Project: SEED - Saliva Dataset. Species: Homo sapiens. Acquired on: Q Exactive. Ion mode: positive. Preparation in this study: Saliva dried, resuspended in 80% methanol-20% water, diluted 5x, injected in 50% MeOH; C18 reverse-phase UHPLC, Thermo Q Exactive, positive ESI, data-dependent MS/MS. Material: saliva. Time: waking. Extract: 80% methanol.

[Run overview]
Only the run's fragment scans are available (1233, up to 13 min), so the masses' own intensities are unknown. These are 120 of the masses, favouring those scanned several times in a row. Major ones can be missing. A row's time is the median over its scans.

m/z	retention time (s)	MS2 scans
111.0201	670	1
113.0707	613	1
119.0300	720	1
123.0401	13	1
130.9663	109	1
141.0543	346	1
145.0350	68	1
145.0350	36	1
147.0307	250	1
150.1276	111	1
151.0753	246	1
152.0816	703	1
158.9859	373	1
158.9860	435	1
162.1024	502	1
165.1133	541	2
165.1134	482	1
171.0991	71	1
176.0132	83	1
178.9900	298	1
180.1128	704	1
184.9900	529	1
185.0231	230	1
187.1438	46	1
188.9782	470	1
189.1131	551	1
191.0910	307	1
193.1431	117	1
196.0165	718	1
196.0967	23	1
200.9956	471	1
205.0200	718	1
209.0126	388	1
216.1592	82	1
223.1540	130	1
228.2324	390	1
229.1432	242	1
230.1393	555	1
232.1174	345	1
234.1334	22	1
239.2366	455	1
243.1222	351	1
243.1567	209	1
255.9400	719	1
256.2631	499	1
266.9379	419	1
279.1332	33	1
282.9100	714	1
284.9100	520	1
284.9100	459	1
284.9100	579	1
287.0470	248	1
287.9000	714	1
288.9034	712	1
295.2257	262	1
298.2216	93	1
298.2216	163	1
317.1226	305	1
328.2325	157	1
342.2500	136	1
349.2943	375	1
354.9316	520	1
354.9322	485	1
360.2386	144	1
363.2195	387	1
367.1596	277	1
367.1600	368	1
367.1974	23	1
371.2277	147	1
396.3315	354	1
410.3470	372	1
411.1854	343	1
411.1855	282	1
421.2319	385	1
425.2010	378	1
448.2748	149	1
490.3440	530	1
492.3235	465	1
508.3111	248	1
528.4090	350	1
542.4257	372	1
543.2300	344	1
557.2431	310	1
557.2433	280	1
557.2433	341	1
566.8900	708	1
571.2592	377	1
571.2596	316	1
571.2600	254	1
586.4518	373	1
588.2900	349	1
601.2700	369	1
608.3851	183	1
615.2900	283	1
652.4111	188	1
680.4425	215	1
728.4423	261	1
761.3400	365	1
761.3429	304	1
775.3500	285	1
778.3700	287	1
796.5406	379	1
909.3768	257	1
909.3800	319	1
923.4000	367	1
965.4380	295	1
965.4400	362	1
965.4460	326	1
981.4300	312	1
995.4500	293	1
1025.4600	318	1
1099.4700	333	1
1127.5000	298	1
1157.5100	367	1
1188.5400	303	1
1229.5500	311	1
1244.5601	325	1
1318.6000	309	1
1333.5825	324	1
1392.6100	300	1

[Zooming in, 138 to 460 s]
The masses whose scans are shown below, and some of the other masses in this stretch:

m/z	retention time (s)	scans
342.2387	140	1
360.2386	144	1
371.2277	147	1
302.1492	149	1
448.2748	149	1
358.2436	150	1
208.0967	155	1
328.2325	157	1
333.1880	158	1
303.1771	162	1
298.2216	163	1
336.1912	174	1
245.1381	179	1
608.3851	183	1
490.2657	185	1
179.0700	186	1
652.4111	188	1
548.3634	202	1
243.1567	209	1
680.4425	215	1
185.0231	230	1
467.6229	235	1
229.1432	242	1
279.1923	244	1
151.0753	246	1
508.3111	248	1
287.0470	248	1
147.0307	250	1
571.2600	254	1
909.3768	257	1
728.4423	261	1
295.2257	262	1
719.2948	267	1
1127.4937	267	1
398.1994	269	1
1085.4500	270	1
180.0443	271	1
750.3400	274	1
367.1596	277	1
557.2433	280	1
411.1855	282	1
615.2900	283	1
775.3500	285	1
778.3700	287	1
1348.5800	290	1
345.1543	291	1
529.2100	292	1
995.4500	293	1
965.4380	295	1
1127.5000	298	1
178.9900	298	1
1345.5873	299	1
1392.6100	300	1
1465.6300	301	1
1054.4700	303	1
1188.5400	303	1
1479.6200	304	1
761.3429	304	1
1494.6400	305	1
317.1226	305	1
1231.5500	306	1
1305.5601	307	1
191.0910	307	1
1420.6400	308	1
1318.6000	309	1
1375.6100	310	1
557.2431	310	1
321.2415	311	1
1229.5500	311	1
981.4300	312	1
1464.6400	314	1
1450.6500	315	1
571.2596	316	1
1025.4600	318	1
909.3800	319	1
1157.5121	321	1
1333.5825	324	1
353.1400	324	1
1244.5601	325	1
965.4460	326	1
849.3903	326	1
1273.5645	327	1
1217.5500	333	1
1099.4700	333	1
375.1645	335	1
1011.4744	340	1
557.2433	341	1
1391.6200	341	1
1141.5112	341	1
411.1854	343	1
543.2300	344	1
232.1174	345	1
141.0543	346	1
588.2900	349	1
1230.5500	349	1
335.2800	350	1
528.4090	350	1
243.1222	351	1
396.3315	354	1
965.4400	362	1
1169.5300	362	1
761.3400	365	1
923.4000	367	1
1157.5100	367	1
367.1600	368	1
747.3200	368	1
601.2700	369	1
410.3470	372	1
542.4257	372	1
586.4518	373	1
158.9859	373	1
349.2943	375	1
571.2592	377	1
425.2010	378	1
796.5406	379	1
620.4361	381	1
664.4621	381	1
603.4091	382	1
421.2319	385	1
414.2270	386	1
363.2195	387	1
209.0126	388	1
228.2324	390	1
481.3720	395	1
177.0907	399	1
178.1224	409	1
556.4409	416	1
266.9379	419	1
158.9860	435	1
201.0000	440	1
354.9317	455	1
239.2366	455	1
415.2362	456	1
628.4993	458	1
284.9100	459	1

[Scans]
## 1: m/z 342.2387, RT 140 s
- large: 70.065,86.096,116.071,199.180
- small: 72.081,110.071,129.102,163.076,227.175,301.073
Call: [M+H]+ of C17H31N3O4; a weak lead is Ile-Ile-Pro, CCC(C)C(N)C(=O)NC(C(=O)N1CCCC1C(=O)O)C(C)CC or something close to it. Likely class: Carboxylic acids and derivatives.
Peak formulas, by exact mass:
  70.065 C4H8N+
  72.081 C4H10N+
  86.096 C5H12N+
  110.071 C5H8N3+
  116.071 C5H10NO2+
  129.102 C6H13N2O+
  163.076 C10H11O2+
  199.180 C11H23N2O+ (loss of C6H9NO3)
  227.175 C12H23N2O2+ (loss of C5H9NO2)
Ranked candidates for C17H31N3O4 [M+H]+:
  Ile-Ile-Pro, CCC(C)C(N)C(=O)NC(C(=O)N1CCCC1C(=O)O)C(C)CC: 0.25
  Ile-Leu-Pro, CCC(C)C(N)C(=O)NC(CC(C)C)C(=O)N1CCCC1C(=O)O: 0.08
  Leu-Ile-Pro, CCC(C)C(NC(=O)C(N)CC(C)C)C(=O)N1CCCC1C(=O)O: 0.05
  Leu-Leu-Pro, CC(C)CC(N)C(=O)NC(CC(C)C)C(=O)N1CCCC1C(=O)O: 0.05
  not listed: 0.57

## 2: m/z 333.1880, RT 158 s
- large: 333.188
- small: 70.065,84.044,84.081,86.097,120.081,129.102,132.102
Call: Formula candidates: C12H25N6O5+, score 0.33. By mass alone: 132.102 C6H14NO2+, 129.102 C6H13N2O+, 120.081 C8H10N+, 86.097 C5H12N+, 84.081 C5H10N+, 84.044 C4H6NO+, 70.065 C4H8N+. Often a marker: 120.081 (phenylalanine immonium), 86.097 (leucine or isoleucine immonium), 84.081 (lysine or pipecolate immonium); isomers are possible.

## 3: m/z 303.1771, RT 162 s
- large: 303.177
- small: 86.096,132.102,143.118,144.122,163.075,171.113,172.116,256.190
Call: Formula candidates: C11H23N6O4+, score 0.66. If C11H23N6O4+: fragments: 171.113 C8H15N2O2+, 143.118 C7H15N2O+, 132.102 C6H14NO2+, 86.096 C5H12N+.

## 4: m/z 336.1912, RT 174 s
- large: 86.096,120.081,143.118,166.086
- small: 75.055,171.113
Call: Ion C17H26N3O4+, likely [M+H]+ of C17H25N3O4; structure open.
Peak formulas, by exact mass:
  75.055 C2H7N2O+
  86.096 C5H12N+
  120.081 C8H10N+
  143.118 C7H15N2O+ (loss of C10H11NO3)
  166.086 C9H12NO2+ (loss of C8H14N2O2)
  171.113 C8H15N2O2+ (loss of C9H11NO2)
Ranked candidates for C17H25N3O4 [M+H]+:
  Gly-Ile-Phe, CCC(C)C(NC(=O)CN)C(=O)NC(Cc1ccccc1)C(=O)O: 0.22
  Gly-Leu-Phe, CC(C)CC(NC(=O)CN)C(=O)NC(Cc1ccccc1)C(=O)O: 0.19
  not listed: 0.59

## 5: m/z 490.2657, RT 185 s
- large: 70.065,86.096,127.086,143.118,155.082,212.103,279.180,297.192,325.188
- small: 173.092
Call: [M+H]+ of C24H35N5O6; a weak lead is CC(C)CC(NC(=O)C1CCCN1C(=O)CN)C(=O)NCC(=O)NC(Cc1ccccc1)C(=O)O or something close to it. Likely class: Polypeptides.
Peak formulas, by exact mass:
  70.065 C4H8N+
  86.096 C5H12N+
  127.086 C6H11N2O+
  143.118 C7H15N2O+
  155.082 C7H11N2O2+
  173.092 C7H13N2O3+
  212.103 C9H14N3O3+
  279.180 C13H27O6+
  297.192 C14H25N4O3+ (loss of C10H11NO3)
  325.188 C15H25N4O4+ (loss of C9H11NO2)

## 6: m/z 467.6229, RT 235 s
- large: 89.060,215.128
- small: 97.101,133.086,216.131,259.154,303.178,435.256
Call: By mass alone: 133.086 C6H13O3+, 89.060 C4H9O2+. Often a marker: 89.060 (polyethylene glycol unit); isomers are possible.

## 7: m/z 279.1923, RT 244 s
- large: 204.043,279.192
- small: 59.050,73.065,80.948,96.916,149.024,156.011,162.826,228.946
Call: By mass alone: 73.065 C4H9O+, 59.050 C3H7O+.

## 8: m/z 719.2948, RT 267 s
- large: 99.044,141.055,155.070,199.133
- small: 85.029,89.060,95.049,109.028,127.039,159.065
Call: By mass alone: 159.065 C7H11O4+, 155.070 C8H11O3+, 141.055 C7H9O3+, 127.039 C6H7O3+, 109.028 C6H5O2+, 99.044 C5H7O2+, 95.049 C6H7O+, 89.060 C4H9O2+, 85.029 C4H5O2+.

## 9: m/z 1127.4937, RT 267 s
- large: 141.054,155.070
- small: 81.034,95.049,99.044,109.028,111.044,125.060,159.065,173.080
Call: [M+H]+ of C54H78O25; a weak lead is Demethyl chromomycin A4, COC(C(=O)C(O)C(C)O)C1Cc2cc3cc(OC4CC(OC5CC(O)C(OC)C(C)O5)C(OC(C)=O)C(C)O4)c(C)c(O)c3c(O)c2C(=O)C1OC1CC(OC2CC(OC3CC(C)(O)C(O)C(C)O3)C(O)C(C)O2)C(O)CO1 or something close to it.
Peak formulas, by exact mass:
  81.034 C5H5O+
  95.049 C6H7O+
  99.044 C5H7O2+
  109.028 C6H5O2+
  111.044 C6H7O2+
  125.060 C7H9O2+
  141.054 C7H9O3+
  155.070 C8H11O3+
  159.065 C7H11O4+
  173.080 C8H13O4+

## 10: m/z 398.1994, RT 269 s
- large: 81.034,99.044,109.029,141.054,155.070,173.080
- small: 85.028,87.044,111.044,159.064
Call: Formula candidates: C20H32NO5S+, score 0.75. The first would be C20H31NO5S as [M+H]+. If C20H32NO5S+: assigned ions: 173.080 C8H13O4+, 159.064 C7H11O4+, 155.070 C8H11O3+, 141.054 C7H9O3+, 111.044 C6H7O2+, 109.029 C6H5O2+, 99.044 C5H7O2+, 87.044 C4H7O2+, 85.028 C4H5O2+, 81.034 C5H5O+.

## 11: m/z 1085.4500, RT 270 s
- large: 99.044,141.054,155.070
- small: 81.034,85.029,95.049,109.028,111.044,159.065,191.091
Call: Ion C44H77O30+, likely [2M+H]+ of C22H38O15; structure open. This ion alone may not settle the call.
Peak formulas, by exact mass:
  81.034 C5H5O+
  85.029 C4H5O2+
  95.049 C6H7O+
  99.044 C5H7O2+
  109.028 C6H5O2+
  111.044 C6H7O2+
  141.054 C7H9O3+
  155.070 C8H11O3+
  159.065 C7H11O4+
  191.091 C8H15O5+

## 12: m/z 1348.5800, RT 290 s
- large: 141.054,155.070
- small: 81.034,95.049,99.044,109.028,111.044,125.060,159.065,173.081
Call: By mass alone: 159.065 C7H11O4+, 155.070 C8H11O3+, 141.054 C7H9O3+, 125.060 C7H9O2+, 111.044 C6H7O2+, 109.028 C6H5O2+, 99.044 C5H7O2+, 95.049 C6H7O+, 81.034 C5H5O+.

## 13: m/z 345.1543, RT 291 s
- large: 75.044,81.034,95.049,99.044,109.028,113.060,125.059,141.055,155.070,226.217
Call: Composition C16H25O8+; not identified further. This scan alone may not settle the call.
Peak formulas, by exact mass:
  75.044 C3H7O2+
  81.034 C5H5O+
  95.049 C6H7O+
  99.044 C5H7O2+
  109.028 C6H5O2+
  113.060 C6H9O2+
  125.059 C7H9O2+
  141.055 C7H9O3+
  155.070 C8H11O3+ (loss of C8H14O5)

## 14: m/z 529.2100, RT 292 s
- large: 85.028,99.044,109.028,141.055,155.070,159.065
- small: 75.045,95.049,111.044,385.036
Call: Formula candidates: C32H30N2NaO4+, score 0.62. The first would be C32H30N2O4 as [M+Na]+. If C32H30N2NaO4+: assigned ions: 159.065 C7H11O4+, 155.070 C8H11O3+, 141.055 C7H9O3+, 111.044 C6H7O2+, 109.028 C6H5O2+, 99.044 C5H7O2+, 95.049 C6H7O+, 85.028 C4H5O2+, 75.045 C3H7O2+.

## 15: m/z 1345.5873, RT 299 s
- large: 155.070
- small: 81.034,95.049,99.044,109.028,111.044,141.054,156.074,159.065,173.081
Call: By mass alone: 159.065 C7H11O4+, 155.070 C8H11O3+, 141.054 C7H9O3+, 111.044 C6H7O2+, 109.028 C6H5O2+, 99.044 C5H7O2+, 95.049 C6H7O+, 81.034 C5H5O+.

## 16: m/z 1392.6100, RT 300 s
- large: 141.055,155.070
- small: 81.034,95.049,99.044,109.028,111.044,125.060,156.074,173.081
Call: By mass alone: 173.081 C8H13O4+, 155.070 C8H11O3+, 141.055 C7H9O3+, 125.060 C7H9O2+, 111.044 C6H7O2+, 109.028 C6H5O2+, 99.044 C5H7O2+, 95.049 C6H7O+, 81.034 C5H5O+.

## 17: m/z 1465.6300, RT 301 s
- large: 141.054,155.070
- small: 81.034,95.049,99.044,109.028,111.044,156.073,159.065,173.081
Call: By mass alone: 173.081 C8H13O4+, 159.065 C7H11O4+, 155.070 C8H11O3+, 141.054 C7H9O3+, 111.044 C6H7O2+, 109.028 C6H5O2+, 99.044 C5H7O2+, 95.049 C6H7O+, 81.034 C5H5O+.

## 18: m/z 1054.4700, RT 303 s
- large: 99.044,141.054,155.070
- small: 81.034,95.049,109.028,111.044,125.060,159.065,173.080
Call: Tentative composition C47H76NO25+.
Peak formulas, by exact mass:
  81.034 C5H5O+
  95.049 C6H7O+
  99.044 C5H7O2+
  109.028 C6H5O2+
  111.044 C6H7O2+
  125.060 C7H9O2+
  141.054 C7H9O3+
  155.070 C8H11O3+
  159.065 C7H11O4+
  173.080 C8H13O4+

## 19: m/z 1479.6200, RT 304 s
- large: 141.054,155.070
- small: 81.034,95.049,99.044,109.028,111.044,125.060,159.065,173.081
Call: By mass alone: 173.081 C8H13O4+, 159.065 C7H11O4+, 155.070 C8H11O3+, 141.054 C7H9O3+, 125.060 C7H9O2+, 111.044 C6H7O2+, 109.028 C6H5O2+, 99.044 C5H7O2+, 95.049 C6H7O+, 81.034 C5H5O+.

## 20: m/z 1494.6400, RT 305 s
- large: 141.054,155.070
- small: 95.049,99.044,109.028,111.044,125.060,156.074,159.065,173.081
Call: By mass alone: 173.081 C8H13O4+, 159.065 C7H11O4+, 155.070 C8H11O3+, 141.054 C7H9O3+, 125.060 C7H9O2+, 111.044 C6H7O2+, 109.028 C6H5O2+, 99.044 C5H7O2+, 95.049 C6H7O+.

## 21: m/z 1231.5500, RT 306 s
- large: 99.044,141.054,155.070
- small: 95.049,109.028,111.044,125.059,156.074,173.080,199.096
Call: By mass alone: 155.070 C8H11O3+, 141.054 C7H9O3+, 125.059 C7H9O2+, 111.044 C6H7O2+, 109.028 C6H5O2+, 99.044 C5H7O2+, 95.049 C6H7O+.

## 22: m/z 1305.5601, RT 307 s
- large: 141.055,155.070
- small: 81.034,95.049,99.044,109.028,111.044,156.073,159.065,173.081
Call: By mass alone: 173.081 C8H13O4+, 159.065 C7H11O4+, 155.070 C8H11O3+, 141.055 C7H9O3+, 111.044 C6H7O2+, 109.028 C6H5O2+, 99.044 C5H7O2+, 95.049 C6H7O+, 81.034 C5H5O+.

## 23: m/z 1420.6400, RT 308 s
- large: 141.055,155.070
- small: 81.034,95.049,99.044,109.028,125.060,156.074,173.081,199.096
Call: By mass alone: 173.081 C8H13O4+, 155.070 C8H11O3+, 141.055 C7H9O3+, 125.060 C7H9O2+, 109.028 C6H5O2+, 99.044 C5H7O2+, 95.049 C6H7O+, 81.034 C5H5O+.

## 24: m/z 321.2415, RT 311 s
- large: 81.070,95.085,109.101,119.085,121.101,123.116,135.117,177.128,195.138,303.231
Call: Level 3: related to the [M+H]+ ion of 7-methylidene-10-oxo-4-propan-2-ylundec-5-enoic acid, C=C(C=CC(CCC(=O)O)C(C)C)CCC(C)=O, with +C5H8 (+68.0626 Da). Likely C20H32O3, observed as [M+H]+. Treat the relationship as a lead only.
Peak formulas, by exact mass:
  81.070 C6H9+
  95.085 C7H11+
  109.101 C8H13+
  119.085 C9H11+
  121.101 C9H13+
  123.116 C9H15+ (loss of C11H18O3)
  135.117 C10H15+ (loss of C10H18O3)
  177.128 C12H17O+ (loss of C8H16O2)
  195.138 C12H19O2+ (loss of C8H14O)
  303.231 C20H31O2+ (loss of H2O)

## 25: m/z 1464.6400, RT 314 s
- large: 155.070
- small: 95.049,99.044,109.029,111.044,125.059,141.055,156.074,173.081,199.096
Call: By mass alone: 173.081 C8H13O4+, 155.070 C8H11O3+, 141.055 C7H9O3+, 125.059 C7H9O2+, 111.044 C6H7O2+, 109.029 C6H5O2+, 99.044 C5H7O2+, 95.049 C6H7O+.

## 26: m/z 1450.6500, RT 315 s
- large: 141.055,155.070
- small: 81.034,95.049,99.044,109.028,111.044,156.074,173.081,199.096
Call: By mass alone: 173.081 C8H13O4+, 155.070 C8H11O3+, 141.055 C7H9O3+, 111.044 C6H7O2+, 109.028 C6H5O2+, 99.044 C5H7O2+, 95.049 C6H7O+, 81.034 C5H5O+.

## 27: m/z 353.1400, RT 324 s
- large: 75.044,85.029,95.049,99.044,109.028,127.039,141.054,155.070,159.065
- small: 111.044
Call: By mass alone: 159.065 C7H11O4+, 155.070 C8H11O3+, 141.054 C7H9O3+, 127.039 C6H7O3+, 111.044 C6H7O2+, 109.028 C6H5O2+, 99.044 C5H7O2+, 95.049 C6H7O+, 85.029 C4H5O2+, 75.044 C3H7O2+.

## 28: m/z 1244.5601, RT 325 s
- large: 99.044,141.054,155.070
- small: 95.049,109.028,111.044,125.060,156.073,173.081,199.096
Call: By mass alone: 155.070 C8H11O3+, 141.054 C7H9O3+, 125.060 C7H9O2+, 111.044 C6H7O2+, 109.028 C6H5O2+, 99.044 C5H7O2+, 95.049 C6H7O+.

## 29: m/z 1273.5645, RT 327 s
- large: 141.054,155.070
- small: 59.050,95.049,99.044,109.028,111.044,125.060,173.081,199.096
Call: By mass alone: 173.081 C8H13O4+, 155.070 C8H11O3+, 141.054 C7H9O3+, 125.060 C7H9O2+, 111.044 C6H7O2+, 109.028 C6H5O2+, 99.044 C5H7O2+, 95.049 C6H7O+, 59.050 C3H7O+.

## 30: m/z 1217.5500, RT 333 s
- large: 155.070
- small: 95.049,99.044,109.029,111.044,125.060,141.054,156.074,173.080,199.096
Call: By mass alone: 155.070 C8H11O3+, 141.054 C7H9O3+, 125.060 C7H9O2+, 111.044 C6H7O2+, 109.029 C6H5O2+, 99.044 C5H7O2+, 95.049 C6H7O+.

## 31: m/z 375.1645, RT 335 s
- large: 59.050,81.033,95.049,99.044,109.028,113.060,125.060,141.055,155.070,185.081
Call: Tentative composition C17H27O9+.
Peak formulas, by exact mass:
  59.050 C3H7O+
  81.033 C5H5O+
  95.049 C6H7O+
  99.044 C5H7O2+
  109.028 C6H5O2+
  113.060 C6H9O2+
  125.060 C7H9O2+
  141.055 C7H9O3+
  155.070 C8H11O3+
  185.081 C9H13O4+ (loss of C8H14O5)

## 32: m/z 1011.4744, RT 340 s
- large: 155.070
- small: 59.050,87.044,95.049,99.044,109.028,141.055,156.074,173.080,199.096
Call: By mass alone: 155.070 C8H11O3+, 141.055 C7H9O3+, 109.028 C6H5O2+, 99.044 C5H7O2+, 95.049 C6H7O+, 87.044 C4H7O2+, 59.050 C3H7O+.

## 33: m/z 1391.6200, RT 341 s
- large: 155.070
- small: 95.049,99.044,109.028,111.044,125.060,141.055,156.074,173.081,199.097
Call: By mass alone: 173.081 C8H13O4+, 155.070 C8H11O3+, 141.055 C7H9O3+, 125.060 C7H9O2+, 111.044 C6H7O2+, 109.028 C6H5O2+, 99.044 C5H7O2+, 95.049 C6H7O+.

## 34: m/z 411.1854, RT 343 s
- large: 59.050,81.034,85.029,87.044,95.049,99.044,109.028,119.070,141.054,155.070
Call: Tentative composition C17H31O11+.
Peak formulas, by exact mass:
  59.050 C3H7O+
  81.034 C5H5O+
  85.029 C4H5O2+
  87.044 C4H7O2+
  95.049 C6H7O+
  99.044 C5H7O2+
  109.028 C6H5O2+
  119.070 C5H11O3+
  141.054 C7H9O3+
  155.070 C8H11O3+

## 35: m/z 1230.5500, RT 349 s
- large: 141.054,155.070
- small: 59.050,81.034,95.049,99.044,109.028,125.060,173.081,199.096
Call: By mass alone: 155.070 C8H11O3+, 141.054 C7H9O3+, 125.060 C7H9O2+, 109.028 C6H5O2+, 99.044 C5H7O2+, 95.049 C6H7O+, 81.034 C5H5O+, 59.050 C3H7O+.

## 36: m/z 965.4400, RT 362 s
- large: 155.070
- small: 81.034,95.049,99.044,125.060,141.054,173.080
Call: By mass alone: 155.070 C8H11O3+, 141.054 C7H9O3+, 125.060 C7H9O2+, 99.044 C5H7O2+, 95.049 C6H7O+, 81.034 C5H5O+.

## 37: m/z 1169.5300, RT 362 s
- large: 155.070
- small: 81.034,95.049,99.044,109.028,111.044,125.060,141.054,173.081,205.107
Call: By mass alone: 155.070 C8H11O3+, 141.054 C7H9O3+, 125.060 C7H9O2+, 111.044 C6H7O2+, 109.028 C6H5O2+, 99.044 C5H7O2+, 95.049 C6H7O+, 81.034 C5H5O+.

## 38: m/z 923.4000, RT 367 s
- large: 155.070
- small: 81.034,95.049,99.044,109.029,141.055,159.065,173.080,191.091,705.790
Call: By mass alone: 159.065 C7H11O4+, 155.070 C8H11O3+, 141.055 C7H9O3+, 109.029 C6H5O2+, 99.044 C5H7O2+, 95.049 C6H7O+, 81.034 C5H5O+.

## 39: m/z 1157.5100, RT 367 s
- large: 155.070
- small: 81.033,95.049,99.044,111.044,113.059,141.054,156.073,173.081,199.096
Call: By mass alone: 173.081 C8H13O4+, 155.070 C8H11O3+, 141.054 C7H9O3+, 113.059 C6H9O2+, 111.044 C6H7O2+, 99.044 C5H7O2+, 95.049 C6H7O+, 81.033 C5H5O+.

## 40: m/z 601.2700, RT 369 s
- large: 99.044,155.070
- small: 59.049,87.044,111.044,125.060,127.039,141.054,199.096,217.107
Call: Tentative composition C25H45O16+.
Peak formulas, by exact mass:
  59.049 C3H7O+
  87.044 C4H7O2+
  99.044 C5H7O2+
  111.044 C6H7O2+
  125.060 C7H9O2+
  127.039 C6H7O3+
  141.054 C7H9O3+
  155.070 C8H11O3+
  199.096 C10H15O4+
  217.107 C10H17O5+

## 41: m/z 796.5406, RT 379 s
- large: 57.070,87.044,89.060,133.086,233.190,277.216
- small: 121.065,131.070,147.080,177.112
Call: Ion C40H78NO14+, likely [M+NH4]+ of C40H74O14; structure open. Likely class: Benzene and substituted derivatives.
Peak formulas, by exact mass:
  57.070 C4H9+
  87.044 C4H7O2+
  89.060 C4H9O2+
  121.065 C8H9O+
  131.070 C6H11O3+
  133.086 C6H13O3+
  147.080 C10H11O+
  177.112 C8H17O4+
  233.190 C16H25O+
  277.216 C18H29O2+
Ranked candidates for C40H74O14 [M+NH4]+:
  Triton X-100.13, CC(C)(C)CC(C)(C)c1ccc(OCCOCCOCCOCCOCCOCCOCCOCCOCCOCCOCCOCCOCCO)cc1: 0.48
  CCCCCCCCc1ccc(OCCOCCOCCOCCOCCOCCOCCOCCOCCOCCOCCOCCOCCO)cc1: 0.15
  not listed: 0.37

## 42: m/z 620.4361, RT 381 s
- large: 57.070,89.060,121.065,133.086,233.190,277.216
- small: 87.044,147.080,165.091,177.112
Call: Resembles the [M+NH4]+ spectrum of Nonoxynol-9 (CCCCCCCCCc1ccc(OCCOCCOCCOCCOCCOCCOCCOCCOCCO)cc1, m/z 634.4525); the precursor differs by -CH2. That gives C32H58O10 ([M+NH4]+). Most simply one CH2 fewer (demethylated form or lower homolog), position undetermined.
Peak formulas, by exact mass:
  57.070 C4H9+
  87.044 C4H7O2+
  89.060 C4H9O2+
  121.065 C8H9O+
  133.086 C6H13O3+
  147.080 C10H11O+
  165.091 C10H13O2+
  177.112 C8H17O4+
  233.190 C16H25O+
  277.216 C18H29O2+

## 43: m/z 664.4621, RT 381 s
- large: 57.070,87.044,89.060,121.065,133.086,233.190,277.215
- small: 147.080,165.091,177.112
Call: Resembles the [M+NH4]+ spectrum of Nonoxynol-9 (CCCCCCCCCc1ccc(OCCOCCOCCOCCOCCOCCOCCOCCOCCO)cc1, m/z 634.4525); the precursor differs by +CH2O. Likely C34H62O11, observed as [M+NH4]+. The formula is firmer than the structure.
Peak formulas, by exact mass:
  57.070 C4H9+
  87.044 C4H7O2+
  89.060 C4H9O2+
  121.065 C8H9O+
  133.086 C6H13O3+
  147.080 C10H11O+
  165.091 C10H13O2+
  177.112 C8H17O4+
  277.215 C18H29O2+

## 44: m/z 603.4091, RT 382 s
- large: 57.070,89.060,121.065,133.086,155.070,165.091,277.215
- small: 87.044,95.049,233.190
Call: Appears at about the same time as scan 42, and the two masses fit one molecule, C32H58O10, as [M+NH4]+ there and [M+H]+ here. Tentatively Igepal CA, CC(C)(C)CC(C)(C)c1ccc(OCCOCCOCCOCCOCCOCCOCCOCCOCCO)cc1 (C32H58O10, [M+H]+).
Peak formulas, by exact mass:
  57.070 C4H9+
  87.044 C4H7O2+
  89.060 C4H9O2+
  95.049 C6H7O+
  121.065 C8H9O+
  133.086 C6H13O3+
  155.070 C8H11O3+
  165.091 C10H13O2+
  233.190 C16H25O+
  277.215 C18H29O2+
Ranked candidates for C32H58O10 [M+H]+:
  Igepal CA, CC(C)(C)CC(C)(C)c1ccc(OCCOCCOCCOCCOCCOCCOCCOCCOCCO)cc1: 0.60
  not listed: 0.40

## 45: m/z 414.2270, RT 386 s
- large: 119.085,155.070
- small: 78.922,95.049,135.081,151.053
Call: Composition C24H32NO5+; not identified further.
Peak formulas, by exact mass:
  95.049 C6H7O+
  119.085 C9H11+
  135.081 C9H11O+
  155.070 C8H11O3+

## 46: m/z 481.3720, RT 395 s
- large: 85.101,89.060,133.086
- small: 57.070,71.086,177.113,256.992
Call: Composition C25H53O8+; not identified further. Likely class: Organooxygen compounds.
Peak formulas, by exact mass:
  57.070 C4H9+
  71.086 C5H11+
  85.101 C6H13+
  89.060 C4H9O2+
  133.086 C6H13O3+
  177.113 C8H17O4+

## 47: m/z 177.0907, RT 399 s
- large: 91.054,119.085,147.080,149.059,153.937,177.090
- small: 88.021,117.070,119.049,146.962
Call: Composition C11H13O2+; not identified further. Likely class: Benzodioxoles.
Peak formulas, by exact mass:
  91.054 C7H7+ (loss of C4H6O2)
  117.070 C9H9+ (loss of C2H4O2)
  119.049 C8H7O+ (loss of C3H6O)
  119.085 C9H11+ (loss of C2H2O2)
  147.080 C10H11O+ (loss of CH2O)
  149.059 C9H9O2+ (loss of C2H4)
  177.090 precursor
Ranked candidates for C11H14O3 [M+H-H2O]+:
  1-(6-methyl-1,3-benzodioxol-5-yl)propan-2-ol, Cc1cc2c(cc1CC(C)O)OCO2: 0.15
  not listed: 0.85

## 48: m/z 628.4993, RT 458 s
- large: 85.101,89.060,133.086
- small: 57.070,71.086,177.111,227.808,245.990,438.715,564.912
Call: Ion C32H70NO10+, likely [M+NH4]+ of C32H66O10; structure open. Likely class: Organooxygen compounds.
Peak formulas, by exact mass:
  57.070 C4H9+
  71.086 C5H11+
  85.101 C6H13+
  89.060 C4H9O2+
  133.086 C6H13O3+
  177.111 C8H17O4+
Ranked candidates for C32H66O10 [M+NH4]+:
  CCCCCCCCCCCCCCOCCOCCOCCOCCOCCOCCOCCOCCOCCO: 0.50
  not listed: 0.50

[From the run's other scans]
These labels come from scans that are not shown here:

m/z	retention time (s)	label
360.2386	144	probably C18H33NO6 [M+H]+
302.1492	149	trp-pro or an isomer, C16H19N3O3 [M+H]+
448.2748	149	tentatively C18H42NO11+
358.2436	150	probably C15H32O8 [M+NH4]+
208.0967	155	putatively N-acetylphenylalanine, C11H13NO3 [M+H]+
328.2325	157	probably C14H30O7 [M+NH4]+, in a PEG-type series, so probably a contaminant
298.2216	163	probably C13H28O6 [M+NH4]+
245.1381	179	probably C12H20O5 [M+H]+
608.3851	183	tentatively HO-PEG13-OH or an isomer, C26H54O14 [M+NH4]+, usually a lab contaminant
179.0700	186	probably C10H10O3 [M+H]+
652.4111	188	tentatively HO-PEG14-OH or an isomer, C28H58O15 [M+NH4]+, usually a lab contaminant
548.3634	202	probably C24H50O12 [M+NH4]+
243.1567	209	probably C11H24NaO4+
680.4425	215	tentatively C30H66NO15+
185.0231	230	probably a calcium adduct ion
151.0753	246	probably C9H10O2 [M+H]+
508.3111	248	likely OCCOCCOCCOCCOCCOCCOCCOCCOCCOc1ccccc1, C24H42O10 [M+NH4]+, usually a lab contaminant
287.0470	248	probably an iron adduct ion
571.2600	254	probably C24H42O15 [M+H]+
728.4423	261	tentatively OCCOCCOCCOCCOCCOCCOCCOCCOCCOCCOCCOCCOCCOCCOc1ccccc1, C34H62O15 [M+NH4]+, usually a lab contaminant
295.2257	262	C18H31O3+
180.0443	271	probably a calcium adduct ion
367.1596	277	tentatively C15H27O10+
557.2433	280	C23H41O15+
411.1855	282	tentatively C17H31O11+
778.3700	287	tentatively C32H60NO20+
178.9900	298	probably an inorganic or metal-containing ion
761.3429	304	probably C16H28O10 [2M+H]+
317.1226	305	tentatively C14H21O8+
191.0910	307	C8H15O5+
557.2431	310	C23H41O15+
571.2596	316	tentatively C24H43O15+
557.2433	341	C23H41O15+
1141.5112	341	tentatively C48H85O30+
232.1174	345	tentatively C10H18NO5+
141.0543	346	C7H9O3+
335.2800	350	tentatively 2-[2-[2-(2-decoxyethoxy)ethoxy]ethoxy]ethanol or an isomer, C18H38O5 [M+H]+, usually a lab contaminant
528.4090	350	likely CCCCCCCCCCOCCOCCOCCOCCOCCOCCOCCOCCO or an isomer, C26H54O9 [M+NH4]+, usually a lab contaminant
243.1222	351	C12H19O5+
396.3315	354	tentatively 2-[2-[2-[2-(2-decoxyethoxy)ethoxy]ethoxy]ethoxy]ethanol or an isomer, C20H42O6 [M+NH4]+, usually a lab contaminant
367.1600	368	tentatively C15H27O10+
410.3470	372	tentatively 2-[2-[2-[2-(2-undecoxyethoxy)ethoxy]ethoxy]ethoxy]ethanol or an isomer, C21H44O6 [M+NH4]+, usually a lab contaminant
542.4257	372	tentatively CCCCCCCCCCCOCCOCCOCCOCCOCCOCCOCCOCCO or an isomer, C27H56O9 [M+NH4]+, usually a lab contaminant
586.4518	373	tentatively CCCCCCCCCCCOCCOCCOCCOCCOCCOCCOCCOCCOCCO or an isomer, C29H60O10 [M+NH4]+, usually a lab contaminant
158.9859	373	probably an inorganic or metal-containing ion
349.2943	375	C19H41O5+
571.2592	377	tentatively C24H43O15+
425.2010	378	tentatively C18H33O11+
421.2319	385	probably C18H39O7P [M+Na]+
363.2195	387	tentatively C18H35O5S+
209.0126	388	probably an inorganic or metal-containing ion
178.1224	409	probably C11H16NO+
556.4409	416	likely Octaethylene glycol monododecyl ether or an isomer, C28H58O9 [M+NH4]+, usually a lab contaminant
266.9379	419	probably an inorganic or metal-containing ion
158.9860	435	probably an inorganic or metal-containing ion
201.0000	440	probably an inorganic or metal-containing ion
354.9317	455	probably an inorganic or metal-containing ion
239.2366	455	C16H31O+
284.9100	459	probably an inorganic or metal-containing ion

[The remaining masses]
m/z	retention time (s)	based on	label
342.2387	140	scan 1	tentatively Ile-Ile-Pro or an isomer, C17H31N3O4 [M+H]+
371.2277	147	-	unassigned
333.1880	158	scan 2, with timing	probably [M+Na]+ of the molecule that gives 328.2325 (C14H30O7), in a PEG-type series, so probably a contaminant
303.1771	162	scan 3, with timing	probably [M+Na]+ of the molecule that gives 298.2216 (C13H28O6)
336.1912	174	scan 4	probably C17H25N3O4 [M+H]+
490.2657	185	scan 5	tentatively CC(C)CC(NC(=O)C1CCCN1C(=O)CN)C(=O)NCC(=O)NC(Cc1ccccc1)C(=O)O or an isomer, C24H35N5O6 [M+H]+
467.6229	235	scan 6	unassigned
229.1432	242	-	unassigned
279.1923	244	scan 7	unassigned
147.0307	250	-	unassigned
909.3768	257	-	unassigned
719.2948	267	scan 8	unassigned
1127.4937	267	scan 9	tentatively Demethyl chromomycin A4 or an isomer, C54H78O25 [M+H]+
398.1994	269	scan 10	unassigned
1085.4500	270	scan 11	probably C22H38O15 [2M+H]+
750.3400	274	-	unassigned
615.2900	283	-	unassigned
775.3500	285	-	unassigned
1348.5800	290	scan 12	unassigned
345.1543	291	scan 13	probably C16H25O8+
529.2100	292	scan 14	unassigned
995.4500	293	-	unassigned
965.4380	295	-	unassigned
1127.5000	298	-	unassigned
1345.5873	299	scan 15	unassigned
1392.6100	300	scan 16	unassigned
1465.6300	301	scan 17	unassigned
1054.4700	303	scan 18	tentatively C47H76NO25+
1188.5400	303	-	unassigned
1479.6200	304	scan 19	unassigned
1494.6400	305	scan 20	unassigned
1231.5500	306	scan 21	unassigned
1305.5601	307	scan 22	unassigned
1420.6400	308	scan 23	unassigned
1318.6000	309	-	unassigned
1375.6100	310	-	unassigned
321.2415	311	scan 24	probably C20H32O3 [M+H]+
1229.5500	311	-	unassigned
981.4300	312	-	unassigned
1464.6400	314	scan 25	unassigned
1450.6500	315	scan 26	unassigned
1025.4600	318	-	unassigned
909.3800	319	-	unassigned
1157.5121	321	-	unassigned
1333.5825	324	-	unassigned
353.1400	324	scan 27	unassigned
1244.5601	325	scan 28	unassigned
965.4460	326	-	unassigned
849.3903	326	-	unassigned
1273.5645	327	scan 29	unassigned
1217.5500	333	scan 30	unassigned
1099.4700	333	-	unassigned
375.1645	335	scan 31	tentatively C17H27O9+
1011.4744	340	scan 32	unassigned
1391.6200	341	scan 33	unassigned
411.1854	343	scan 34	tentatively C17H31O11+
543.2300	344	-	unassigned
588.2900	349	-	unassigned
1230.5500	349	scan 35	unassigned
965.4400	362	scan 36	unassigned
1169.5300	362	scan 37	unassigned
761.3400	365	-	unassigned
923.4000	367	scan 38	unassigned
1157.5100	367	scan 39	unassigned
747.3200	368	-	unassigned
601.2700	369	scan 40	tentatively C25H45O16+
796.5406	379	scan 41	probably C40H74O14 [M+NH4]+, in a PEG-type series, so probably a contaminant
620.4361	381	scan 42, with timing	probably [M+NH4]+ of the molecule that gives 603.4091 (tentatively Igepal CA), usually a lab contaminant
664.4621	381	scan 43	probably C34H62O11 [M+NH4]+, in a PEG-type series, so probably a contaminant
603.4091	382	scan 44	tentatively Igepal CA, C32H58O10 [M+H]+, usually a lab contaminant
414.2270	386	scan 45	C24H32NO5+
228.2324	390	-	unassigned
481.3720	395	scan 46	C25H53O8+
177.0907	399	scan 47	C11H13O2+
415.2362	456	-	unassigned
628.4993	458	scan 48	probably C32H66O10 [M+NH4]+

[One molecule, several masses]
- At 157 s, 2 masses probably come from one molecule, C14H30O7, in a PEG-type series, so probably a contaminant: 328.2325 [M+NH4]+ and 333.1880 [M+Na]+.
- At 163 s, 2 masses probably come from one molecule, C13H28O6: 298.2216 [M+NH4]+ and 303.1771 [M+Na]+.
- At 382 s, 2 masses probably come from one molecule, tentatively Igepal CA (C32H58O10), usually a lab contaminant: 603.4091 [M+H]+ and 620.4361 [M+NH4]+.